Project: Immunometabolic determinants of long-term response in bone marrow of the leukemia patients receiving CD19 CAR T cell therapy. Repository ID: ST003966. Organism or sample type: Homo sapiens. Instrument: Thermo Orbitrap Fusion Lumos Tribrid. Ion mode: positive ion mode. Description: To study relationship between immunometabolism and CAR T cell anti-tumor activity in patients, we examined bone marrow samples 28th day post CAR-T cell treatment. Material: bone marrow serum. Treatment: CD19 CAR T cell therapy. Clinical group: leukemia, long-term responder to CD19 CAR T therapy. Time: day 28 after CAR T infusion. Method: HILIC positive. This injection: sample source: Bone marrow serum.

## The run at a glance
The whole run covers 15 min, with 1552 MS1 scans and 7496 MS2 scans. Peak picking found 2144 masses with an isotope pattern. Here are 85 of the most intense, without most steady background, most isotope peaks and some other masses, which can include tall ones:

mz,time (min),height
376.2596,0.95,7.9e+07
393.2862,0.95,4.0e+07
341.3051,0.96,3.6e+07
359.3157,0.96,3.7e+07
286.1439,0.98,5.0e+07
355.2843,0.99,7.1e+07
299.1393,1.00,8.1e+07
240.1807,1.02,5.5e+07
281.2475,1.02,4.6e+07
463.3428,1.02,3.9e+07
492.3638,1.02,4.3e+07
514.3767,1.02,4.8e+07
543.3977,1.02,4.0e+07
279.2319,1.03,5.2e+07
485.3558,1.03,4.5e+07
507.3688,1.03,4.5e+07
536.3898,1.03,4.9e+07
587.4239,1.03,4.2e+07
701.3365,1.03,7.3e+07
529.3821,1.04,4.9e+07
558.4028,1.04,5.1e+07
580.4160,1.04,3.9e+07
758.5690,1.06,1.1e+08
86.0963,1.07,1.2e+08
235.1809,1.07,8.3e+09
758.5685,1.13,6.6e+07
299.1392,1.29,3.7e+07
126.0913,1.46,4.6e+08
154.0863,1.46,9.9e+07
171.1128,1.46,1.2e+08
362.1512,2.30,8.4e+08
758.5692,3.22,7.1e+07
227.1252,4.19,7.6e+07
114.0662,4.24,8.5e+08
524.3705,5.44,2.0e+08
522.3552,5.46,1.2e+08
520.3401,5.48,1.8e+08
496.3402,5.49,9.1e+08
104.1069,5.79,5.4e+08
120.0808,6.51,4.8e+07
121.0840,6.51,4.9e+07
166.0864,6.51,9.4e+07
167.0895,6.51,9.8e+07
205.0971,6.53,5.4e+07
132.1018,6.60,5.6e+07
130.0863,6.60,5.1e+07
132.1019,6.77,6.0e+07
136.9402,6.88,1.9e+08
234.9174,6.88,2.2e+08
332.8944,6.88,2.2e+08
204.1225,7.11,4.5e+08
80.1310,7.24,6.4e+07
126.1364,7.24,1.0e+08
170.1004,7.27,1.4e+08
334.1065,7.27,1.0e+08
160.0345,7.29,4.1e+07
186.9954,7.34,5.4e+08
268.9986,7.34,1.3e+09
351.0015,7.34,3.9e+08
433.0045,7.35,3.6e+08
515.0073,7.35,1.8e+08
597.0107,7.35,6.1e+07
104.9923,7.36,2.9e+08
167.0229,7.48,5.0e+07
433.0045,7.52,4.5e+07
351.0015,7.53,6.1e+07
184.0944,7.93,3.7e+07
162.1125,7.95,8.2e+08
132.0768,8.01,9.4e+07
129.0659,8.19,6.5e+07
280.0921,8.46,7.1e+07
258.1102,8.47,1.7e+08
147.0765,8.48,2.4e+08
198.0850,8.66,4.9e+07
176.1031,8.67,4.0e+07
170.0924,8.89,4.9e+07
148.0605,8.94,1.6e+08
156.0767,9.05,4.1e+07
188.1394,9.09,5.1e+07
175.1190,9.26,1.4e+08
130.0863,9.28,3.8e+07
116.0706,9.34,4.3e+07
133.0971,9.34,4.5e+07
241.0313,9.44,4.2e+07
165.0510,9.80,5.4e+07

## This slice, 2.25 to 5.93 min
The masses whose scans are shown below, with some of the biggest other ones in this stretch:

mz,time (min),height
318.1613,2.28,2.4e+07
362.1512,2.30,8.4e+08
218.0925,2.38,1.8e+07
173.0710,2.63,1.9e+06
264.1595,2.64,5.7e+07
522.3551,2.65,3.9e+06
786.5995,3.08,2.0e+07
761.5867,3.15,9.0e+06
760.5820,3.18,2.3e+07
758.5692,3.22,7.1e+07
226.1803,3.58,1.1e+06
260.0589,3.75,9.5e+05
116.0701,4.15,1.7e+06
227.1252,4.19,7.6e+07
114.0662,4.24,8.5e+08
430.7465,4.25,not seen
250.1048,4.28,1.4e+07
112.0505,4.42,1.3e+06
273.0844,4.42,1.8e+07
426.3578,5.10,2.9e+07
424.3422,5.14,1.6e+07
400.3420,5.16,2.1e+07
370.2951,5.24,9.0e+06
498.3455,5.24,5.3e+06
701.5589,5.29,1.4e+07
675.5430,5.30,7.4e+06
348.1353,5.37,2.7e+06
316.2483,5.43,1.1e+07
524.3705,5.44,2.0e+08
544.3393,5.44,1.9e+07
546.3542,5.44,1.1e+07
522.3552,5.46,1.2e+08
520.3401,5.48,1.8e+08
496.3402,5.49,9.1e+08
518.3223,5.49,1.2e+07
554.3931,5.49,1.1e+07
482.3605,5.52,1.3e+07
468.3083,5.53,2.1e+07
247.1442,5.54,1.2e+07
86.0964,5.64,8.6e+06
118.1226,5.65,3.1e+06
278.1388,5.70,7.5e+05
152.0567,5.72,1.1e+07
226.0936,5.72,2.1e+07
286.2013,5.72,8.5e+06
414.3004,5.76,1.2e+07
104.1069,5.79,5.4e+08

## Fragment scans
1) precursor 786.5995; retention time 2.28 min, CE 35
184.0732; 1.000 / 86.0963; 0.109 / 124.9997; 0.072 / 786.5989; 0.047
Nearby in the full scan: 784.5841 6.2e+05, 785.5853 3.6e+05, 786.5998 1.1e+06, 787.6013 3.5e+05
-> phosphatidylcholine; PC 36:2; C44H84NO8P; [M+H]+. Sum composition; the individual chains are not resolved.
Fragment ions: 86.0963 = C5H12N+; 124.9997 = C2H6O4P+; 184.0732 = C5H15NO4P+; 786.5989 = C44H85NO8P+ precursor

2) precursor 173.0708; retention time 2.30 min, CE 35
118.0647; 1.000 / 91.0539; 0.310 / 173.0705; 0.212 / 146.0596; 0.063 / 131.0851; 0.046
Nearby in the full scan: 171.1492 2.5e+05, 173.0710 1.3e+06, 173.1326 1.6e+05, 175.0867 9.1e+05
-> Likely formula C10H8N2O ([M+H]+, ion C10H9N2O+). Estimated probability 0.92.
Fragment ions: 91.0539 = C7H7+; 118.0647 = C8H8N+; 146.0596 = C9H8NO+; 173.0705 = C10H9N2O+ precursor

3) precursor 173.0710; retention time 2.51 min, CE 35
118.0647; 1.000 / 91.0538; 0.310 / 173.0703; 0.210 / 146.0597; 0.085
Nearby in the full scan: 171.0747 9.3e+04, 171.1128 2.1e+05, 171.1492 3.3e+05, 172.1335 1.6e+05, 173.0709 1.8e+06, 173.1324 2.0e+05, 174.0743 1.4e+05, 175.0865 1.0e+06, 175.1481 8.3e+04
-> Ion formula C10H9N2O+; adduct and structure open. Estimated probability 1.00.
Fragment ions: 91.0538 = C7H7+; 118.0647 = C8H8N+; 146.0597 = C9H8NO+; 173.0703 = C10H9N2O+ precursor

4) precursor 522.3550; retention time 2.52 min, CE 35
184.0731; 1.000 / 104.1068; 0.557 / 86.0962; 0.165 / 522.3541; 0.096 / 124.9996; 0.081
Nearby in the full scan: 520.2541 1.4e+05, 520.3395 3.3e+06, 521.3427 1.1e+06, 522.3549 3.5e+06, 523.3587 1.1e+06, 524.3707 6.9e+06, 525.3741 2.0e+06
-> lysophosphatidylcholine; LPC 18:1; C26H52NO7P; [M+H]+.
Fragment ions: 86.0962 = C5H12N+; 104.1068 = C5H14NO+; 124.9996 = C2H6O4P+; 184.0731 = C5H15NO4P+; 522.3541 = C26H53NO7P+ precursor

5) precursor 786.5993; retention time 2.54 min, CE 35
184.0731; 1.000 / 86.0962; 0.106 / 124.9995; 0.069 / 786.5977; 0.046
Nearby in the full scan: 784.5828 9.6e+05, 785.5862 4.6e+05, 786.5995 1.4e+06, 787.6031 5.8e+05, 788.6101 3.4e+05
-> Fragments are those of a phosphatidylcholine. Mass fits PC 36:2, C44H84NO8P, as [M+H]+.
Fragment ions: 86.0962 = C5H12N+; 124.9995 = C2H6O4P+; 184.0731 = C5H15NO4P+; 786.5977 = C44H85NO8P+ precursor

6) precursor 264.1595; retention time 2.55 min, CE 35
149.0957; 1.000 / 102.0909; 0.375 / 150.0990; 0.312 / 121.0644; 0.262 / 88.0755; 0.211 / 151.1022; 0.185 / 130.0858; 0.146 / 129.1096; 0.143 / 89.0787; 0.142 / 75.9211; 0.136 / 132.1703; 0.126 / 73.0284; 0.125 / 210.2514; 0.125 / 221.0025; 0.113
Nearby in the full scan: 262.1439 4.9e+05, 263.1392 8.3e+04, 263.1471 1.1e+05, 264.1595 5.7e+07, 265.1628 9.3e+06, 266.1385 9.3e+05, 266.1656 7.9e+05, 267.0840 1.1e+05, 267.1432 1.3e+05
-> Likely formula C15H21NO3 ([M+H]+, ion C15H22NO3+). Estimated probability 0.95.
Fragment ions: 73.0284 = C3H5O2+; 88.0755 = C4H10NO+; 102.0909 = C5H12NO+; 121.0644 = C8H9O+; 130.0858 = C6H12NO2+; 149.0957 = C10H13O+
Ranked candidates for C15H21NO3 [M+H]+: 0.06 2-(4-methoxyphenyl)-2-methyl-1-morpholin-4-ylpropan-1-one, COc1ccc(C(C)(C)C(=O)N2CCOCC2)cc1; 0.04 1-(4-methoxyphenyl)-2-methyl-2-morpholin-4-ylpropan-1-one, COc1ccc(C(=O)C(C)(C)N2CCOCC2)cc1; 0.03 2-(2-methoxyphenyl)-2-methyl-1-morpholin-4-ylpropan-1-one, COc1ccccc1C(C)(C)C(=O)N1CCOCC1; 0.87 something else

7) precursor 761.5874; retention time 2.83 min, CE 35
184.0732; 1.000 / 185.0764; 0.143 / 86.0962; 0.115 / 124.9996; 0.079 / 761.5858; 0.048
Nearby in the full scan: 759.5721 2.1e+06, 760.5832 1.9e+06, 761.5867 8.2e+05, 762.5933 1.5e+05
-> Probably PC 34:1, C42H82NO8P, as [M+H]+. The selected precursor is its M+1 isotope peak. Estimated probability 0.87.

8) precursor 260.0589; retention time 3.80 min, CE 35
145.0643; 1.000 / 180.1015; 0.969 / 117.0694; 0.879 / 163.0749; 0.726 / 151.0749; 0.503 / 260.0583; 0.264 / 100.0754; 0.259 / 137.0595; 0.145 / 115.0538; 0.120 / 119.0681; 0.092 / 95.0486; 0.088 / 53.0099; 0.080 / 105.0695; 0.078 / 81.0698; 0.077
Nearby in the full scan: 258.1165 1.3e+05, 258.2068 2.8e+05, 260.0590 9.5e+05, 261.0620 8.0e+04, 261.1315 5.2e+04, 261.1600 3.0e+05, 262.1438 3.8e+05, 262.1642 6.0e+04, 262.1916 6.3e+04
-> Ion formula probably C10H14NO5S+. Estimated probability 0.79.
Fragment ions: 81.0698 = C6H9+; 95.0486 = C6H7O+; 100.0754 = C5H10NO+; 105.0695 = C8H9+; 115.0538 = C9H7+; 117.0694 = C9H9+; 137.0595 = C8H9O2+; 151.0749 = C9H11O2+; 163.0749 = C10H11O2+; 180.1015 = C10H14NO2+; 260.0583 = C10H14NO5S+ precursor

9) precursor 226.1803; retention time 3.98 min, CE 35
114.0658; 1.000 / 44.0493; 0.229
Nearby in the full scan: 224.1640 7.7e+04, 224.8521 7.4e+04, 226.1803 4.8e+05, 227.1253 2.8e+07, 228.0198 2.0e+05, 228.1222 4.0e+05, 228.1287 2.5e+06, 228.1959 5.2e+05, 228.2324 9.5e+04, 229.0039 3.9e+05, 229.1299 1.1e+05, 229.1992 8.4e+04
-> Ion formula C13H24NO2+; adduct and structure open. This scan alone may not settle the call. Much of the strong signal is not assigned to this ion.

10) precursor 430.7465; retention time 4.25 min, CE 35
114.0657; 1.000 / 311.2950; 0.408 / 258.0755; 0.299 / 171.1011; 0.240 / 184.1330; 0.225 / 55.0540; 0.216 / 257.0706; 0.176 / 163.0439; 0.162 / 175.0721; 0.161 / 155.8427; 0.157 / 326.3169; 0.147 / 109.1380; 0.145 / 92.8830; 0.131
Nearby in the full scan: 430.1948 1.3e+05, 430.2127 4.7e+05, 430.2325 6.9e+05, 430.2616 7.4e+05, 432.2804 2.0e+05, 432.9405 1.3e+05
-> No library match. No confident formula. By mass alone: 171.1011 C9H15O3+, 114.0657 C4H8N3O+, 55.0540 C4H7+.

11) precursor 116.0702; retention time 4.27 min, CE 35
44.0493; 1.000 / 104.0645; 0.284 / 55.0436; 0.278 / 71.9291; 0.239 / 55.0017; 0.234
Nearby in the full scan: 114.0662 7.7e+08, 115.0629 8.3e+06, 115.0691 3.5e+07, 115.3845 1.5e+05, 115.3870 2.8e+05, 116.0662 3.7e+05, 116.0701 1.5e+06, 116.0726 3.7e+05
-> Ion formula probably C5H10NO2+. Much of the strong signal is not assigned to this ion.

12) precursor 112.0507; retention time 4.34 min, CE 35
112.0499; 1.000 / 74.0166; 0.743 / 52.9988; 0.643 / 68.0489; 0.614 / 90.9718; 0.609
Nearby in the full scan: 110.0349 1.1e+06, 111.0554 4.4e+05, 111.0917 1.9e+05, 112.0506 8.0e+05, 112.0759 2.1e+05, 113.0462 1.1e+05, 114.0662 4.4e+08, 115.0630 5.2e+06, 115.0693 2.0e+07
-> Ion formula probably C4H6N3O+.

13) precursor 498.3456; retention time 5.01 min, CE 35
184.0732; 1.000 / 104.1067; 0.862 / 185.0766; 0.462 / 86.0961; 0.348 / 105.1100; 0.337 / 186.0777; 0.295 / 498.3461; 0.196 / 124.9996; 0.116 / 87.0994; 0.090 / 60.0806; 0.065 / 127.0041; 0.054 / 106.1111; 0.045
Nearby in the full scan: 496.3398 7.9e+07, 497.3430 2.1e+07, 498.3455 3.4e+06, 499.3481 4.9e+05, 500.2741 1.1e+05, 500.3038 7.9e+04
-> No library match. No confident formula. By mass alone: 104.1067 C5H14NO+, 86.0961 C5H12N+, 60.0806 C3H10N+.

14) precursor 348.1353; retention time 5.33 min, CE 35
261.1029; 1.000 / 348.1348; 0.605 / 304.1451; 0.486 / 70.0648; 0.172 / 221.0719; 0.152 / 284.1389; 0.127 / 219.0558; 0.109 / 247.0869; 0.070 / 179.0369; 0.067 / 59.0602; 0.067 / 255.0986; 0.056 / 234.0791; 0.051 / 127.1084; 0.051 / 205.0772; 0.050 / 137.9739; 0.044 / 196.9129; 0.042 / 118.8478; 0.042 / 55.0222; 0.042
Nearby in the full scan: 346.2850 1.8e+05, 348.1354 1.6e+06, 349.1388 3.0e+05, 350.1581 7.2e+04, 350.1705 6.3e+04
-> [M+H]+ of C17H18FN3O4; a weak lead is Ofloxacin impurity e, CC1COc2c(N3CCNCC3)c(F)cc3c(=O)c(C(=O)O)cn1c23 or something close to it. Estimated probability 0.52. Class: Quinolines and derivatives.
Fragment ions: 59.0602 = C2H7N2+; 70.0648 = C4H8N+; 205.0772 = C11H10FN2O+; 219.0558 = C11H8FN2O2+; 221.0719 = C11H10FN2O2+; 247.0869 = C13H12FN2O2+; 261.1029 = C14H14FN2O2+; 304.1451 = C16H19FN3O2+; 348.1348 = C17H19FN3O4+ precursor
Ranked candidates for C17H18FN3O4 [M+H]+: 0.44 Ofloxacin impurity e, CC1COc2c(N3CCNCC3)c(F)cc3c(=O)c(C(=O)O)cn1c23; 0.56 something else

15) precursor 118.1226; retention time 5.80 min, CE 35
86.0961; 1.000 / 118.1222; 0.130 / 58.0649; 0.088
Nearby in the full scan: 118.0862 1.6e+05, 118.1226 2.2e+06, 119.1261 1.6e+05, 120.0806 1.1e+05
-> Ion formula C6H16NO+; adduct and structure open. Estimated probability 1.00.
Fragment ions: 58.0649 = C3H8N+; 86.0961 = C5H12N+; 118.1222 = C6H16NO+ precursor

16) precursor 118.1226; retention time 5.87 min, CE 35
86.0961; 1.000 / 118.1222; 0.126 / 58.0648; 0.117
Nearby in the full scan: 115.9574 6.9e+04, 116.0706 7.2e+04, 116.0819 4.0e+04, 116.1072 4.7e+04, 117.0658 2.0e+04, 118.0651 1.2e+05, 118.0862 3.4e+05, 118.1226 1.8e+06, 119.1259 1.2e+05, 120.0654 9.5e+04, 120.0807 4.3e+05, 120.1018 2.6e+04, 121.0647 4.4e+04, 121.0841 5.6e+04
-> Ion formula C6H16NO+; adduct and structure open. Estimated probability 1.00.
Fragment ions: 58.0648 = C3H8N+; 86.0961 = C5H12N+; 118.1222 = C6H16NO+ precursor

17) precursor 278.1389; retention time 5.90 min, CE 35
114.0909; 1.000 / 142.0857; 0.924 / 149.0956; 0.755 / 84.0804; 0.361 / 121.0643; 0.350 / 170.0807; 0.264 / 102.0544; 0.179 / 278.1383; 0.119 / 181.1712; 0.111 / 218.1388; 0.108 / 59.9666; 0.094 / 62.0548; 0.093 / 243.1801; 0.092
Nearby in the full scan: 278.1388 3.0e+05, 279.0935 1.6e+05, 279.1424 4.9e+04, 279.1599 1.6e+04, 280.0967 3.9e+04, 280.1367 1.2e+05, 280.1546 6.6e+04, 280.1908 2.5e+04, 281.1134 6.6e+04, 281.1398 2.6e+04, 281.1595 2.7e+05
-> Likely formula C15H19NO4 ([M+H]+, ion C15H20NO4+). Estimated probability 0.95. Class: Carboxylic acids and derivatives.
Fragment ions: 84.0804 = C5H10N+; 102.0544 = C4H8NO2+; 114.0909 = C6H12NO+; 121.0643 = C8H9O+; 142.0857 = C7H12NO2+; 149.0956 = C10H13O+; 170.0807 = C8H12NO3+; 278.1383 = C15H20NO4+ precursor

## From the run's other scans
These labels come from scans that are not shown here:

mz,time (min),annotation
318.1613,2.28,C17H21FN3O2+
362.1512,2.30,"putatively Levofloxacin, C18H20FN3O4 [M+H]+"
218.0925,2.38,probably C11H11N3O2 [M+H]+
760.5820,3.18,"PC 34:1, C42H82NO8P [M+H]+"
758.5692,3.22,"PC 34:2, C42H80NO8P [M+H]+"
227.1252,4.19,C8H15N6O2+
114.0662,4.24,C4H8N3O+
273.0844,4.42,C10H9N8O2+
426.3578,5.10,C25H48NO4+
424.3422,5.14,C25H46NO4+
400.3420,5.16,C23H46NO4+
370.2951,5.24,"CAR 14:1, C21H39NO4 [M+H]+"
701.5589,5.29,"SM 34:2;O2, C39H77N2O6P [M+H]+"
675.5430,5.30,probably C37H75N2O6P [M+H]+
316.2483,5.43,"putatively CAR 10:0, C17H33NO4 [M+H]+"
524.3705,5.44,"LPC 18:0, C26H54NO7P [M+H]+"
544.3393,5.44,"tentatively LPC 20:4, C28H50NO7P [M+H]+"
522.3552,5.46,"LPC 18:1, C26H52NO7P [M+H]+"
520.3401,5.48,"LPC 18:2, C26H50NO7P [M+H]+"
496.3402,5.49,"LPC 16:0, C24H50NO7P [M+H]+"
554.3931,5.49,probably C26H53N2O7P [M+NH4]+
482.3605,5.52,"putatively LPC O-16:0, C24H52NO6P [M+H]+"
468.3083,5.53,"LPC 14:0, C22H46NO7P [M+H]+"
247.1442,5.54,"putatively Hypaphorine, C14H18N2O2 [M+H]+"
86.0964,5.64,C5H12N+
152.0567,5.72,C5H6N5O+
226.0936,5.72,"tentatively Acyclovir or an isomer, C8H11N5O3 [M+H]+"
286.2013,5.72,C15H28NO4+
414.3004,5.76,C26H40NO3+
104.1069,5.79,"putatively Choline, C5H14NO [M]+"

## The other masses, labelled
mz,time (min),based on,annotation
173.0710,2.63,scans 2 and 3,probably C10H8N2O [M+H]+
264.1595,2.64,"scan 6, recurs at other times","probably C15H21NO3 [M+H]+ (perhaps background, or a peak's tail)"
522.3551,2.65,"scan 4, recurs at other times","LPC 18:1, C26H52NO7P [M+H]+ (perhaps background, or a peak's tail)"
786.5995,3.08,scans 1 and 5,"PC 36:2, C44H84NO8P [M+H]+"
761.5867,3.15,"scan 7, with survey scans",probably an isotope peak of 760.5820
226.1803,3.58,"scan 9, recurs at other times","probably C13H24NO2+ (the spectrum may be mixed) (perhaps background, or a peak's tail)"
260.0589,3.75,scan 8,tentatively C10H14NO5S+
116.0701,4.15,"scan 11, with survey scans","probably an isotope peak of 114.0662, and not the ion that its scan alone suggests"
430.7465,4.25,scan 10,not assigned
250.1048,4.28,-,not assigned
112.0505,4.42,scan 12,tentatively C4H6N3O+
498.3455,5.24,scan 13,not assigned
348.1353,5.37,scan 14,"tentatively Ofloxacin impurity e or an isomer, C17H18FN3O4 [M+H]+"
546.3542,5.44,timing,probably [M+Na]+ of the molecule that gives 524.3705 (LPC 18:0)
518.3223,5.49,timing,probably [M+Na]+ of the molecule that gives 496.3402 (LPC 16:0)
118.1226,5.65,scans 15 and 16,C6H16NO+
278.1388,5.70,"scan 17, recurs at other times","probably C15H19NO4 [M+H]+ (perhaps background, or a peak's tail)"

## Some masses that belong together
- At 5.44 min, 2 masses probably come from one molecule, LPC 18:0 (C26H54NO7P): 524.3705 [M+H]+ and 546.3542 [M+Na]+.
- At 5.49 min, 2 masses probably come from one molecule, LPC 16:0 (C24H50NO7P): 496.3402 [M+H]+ and 518.3223 [M+Na]+.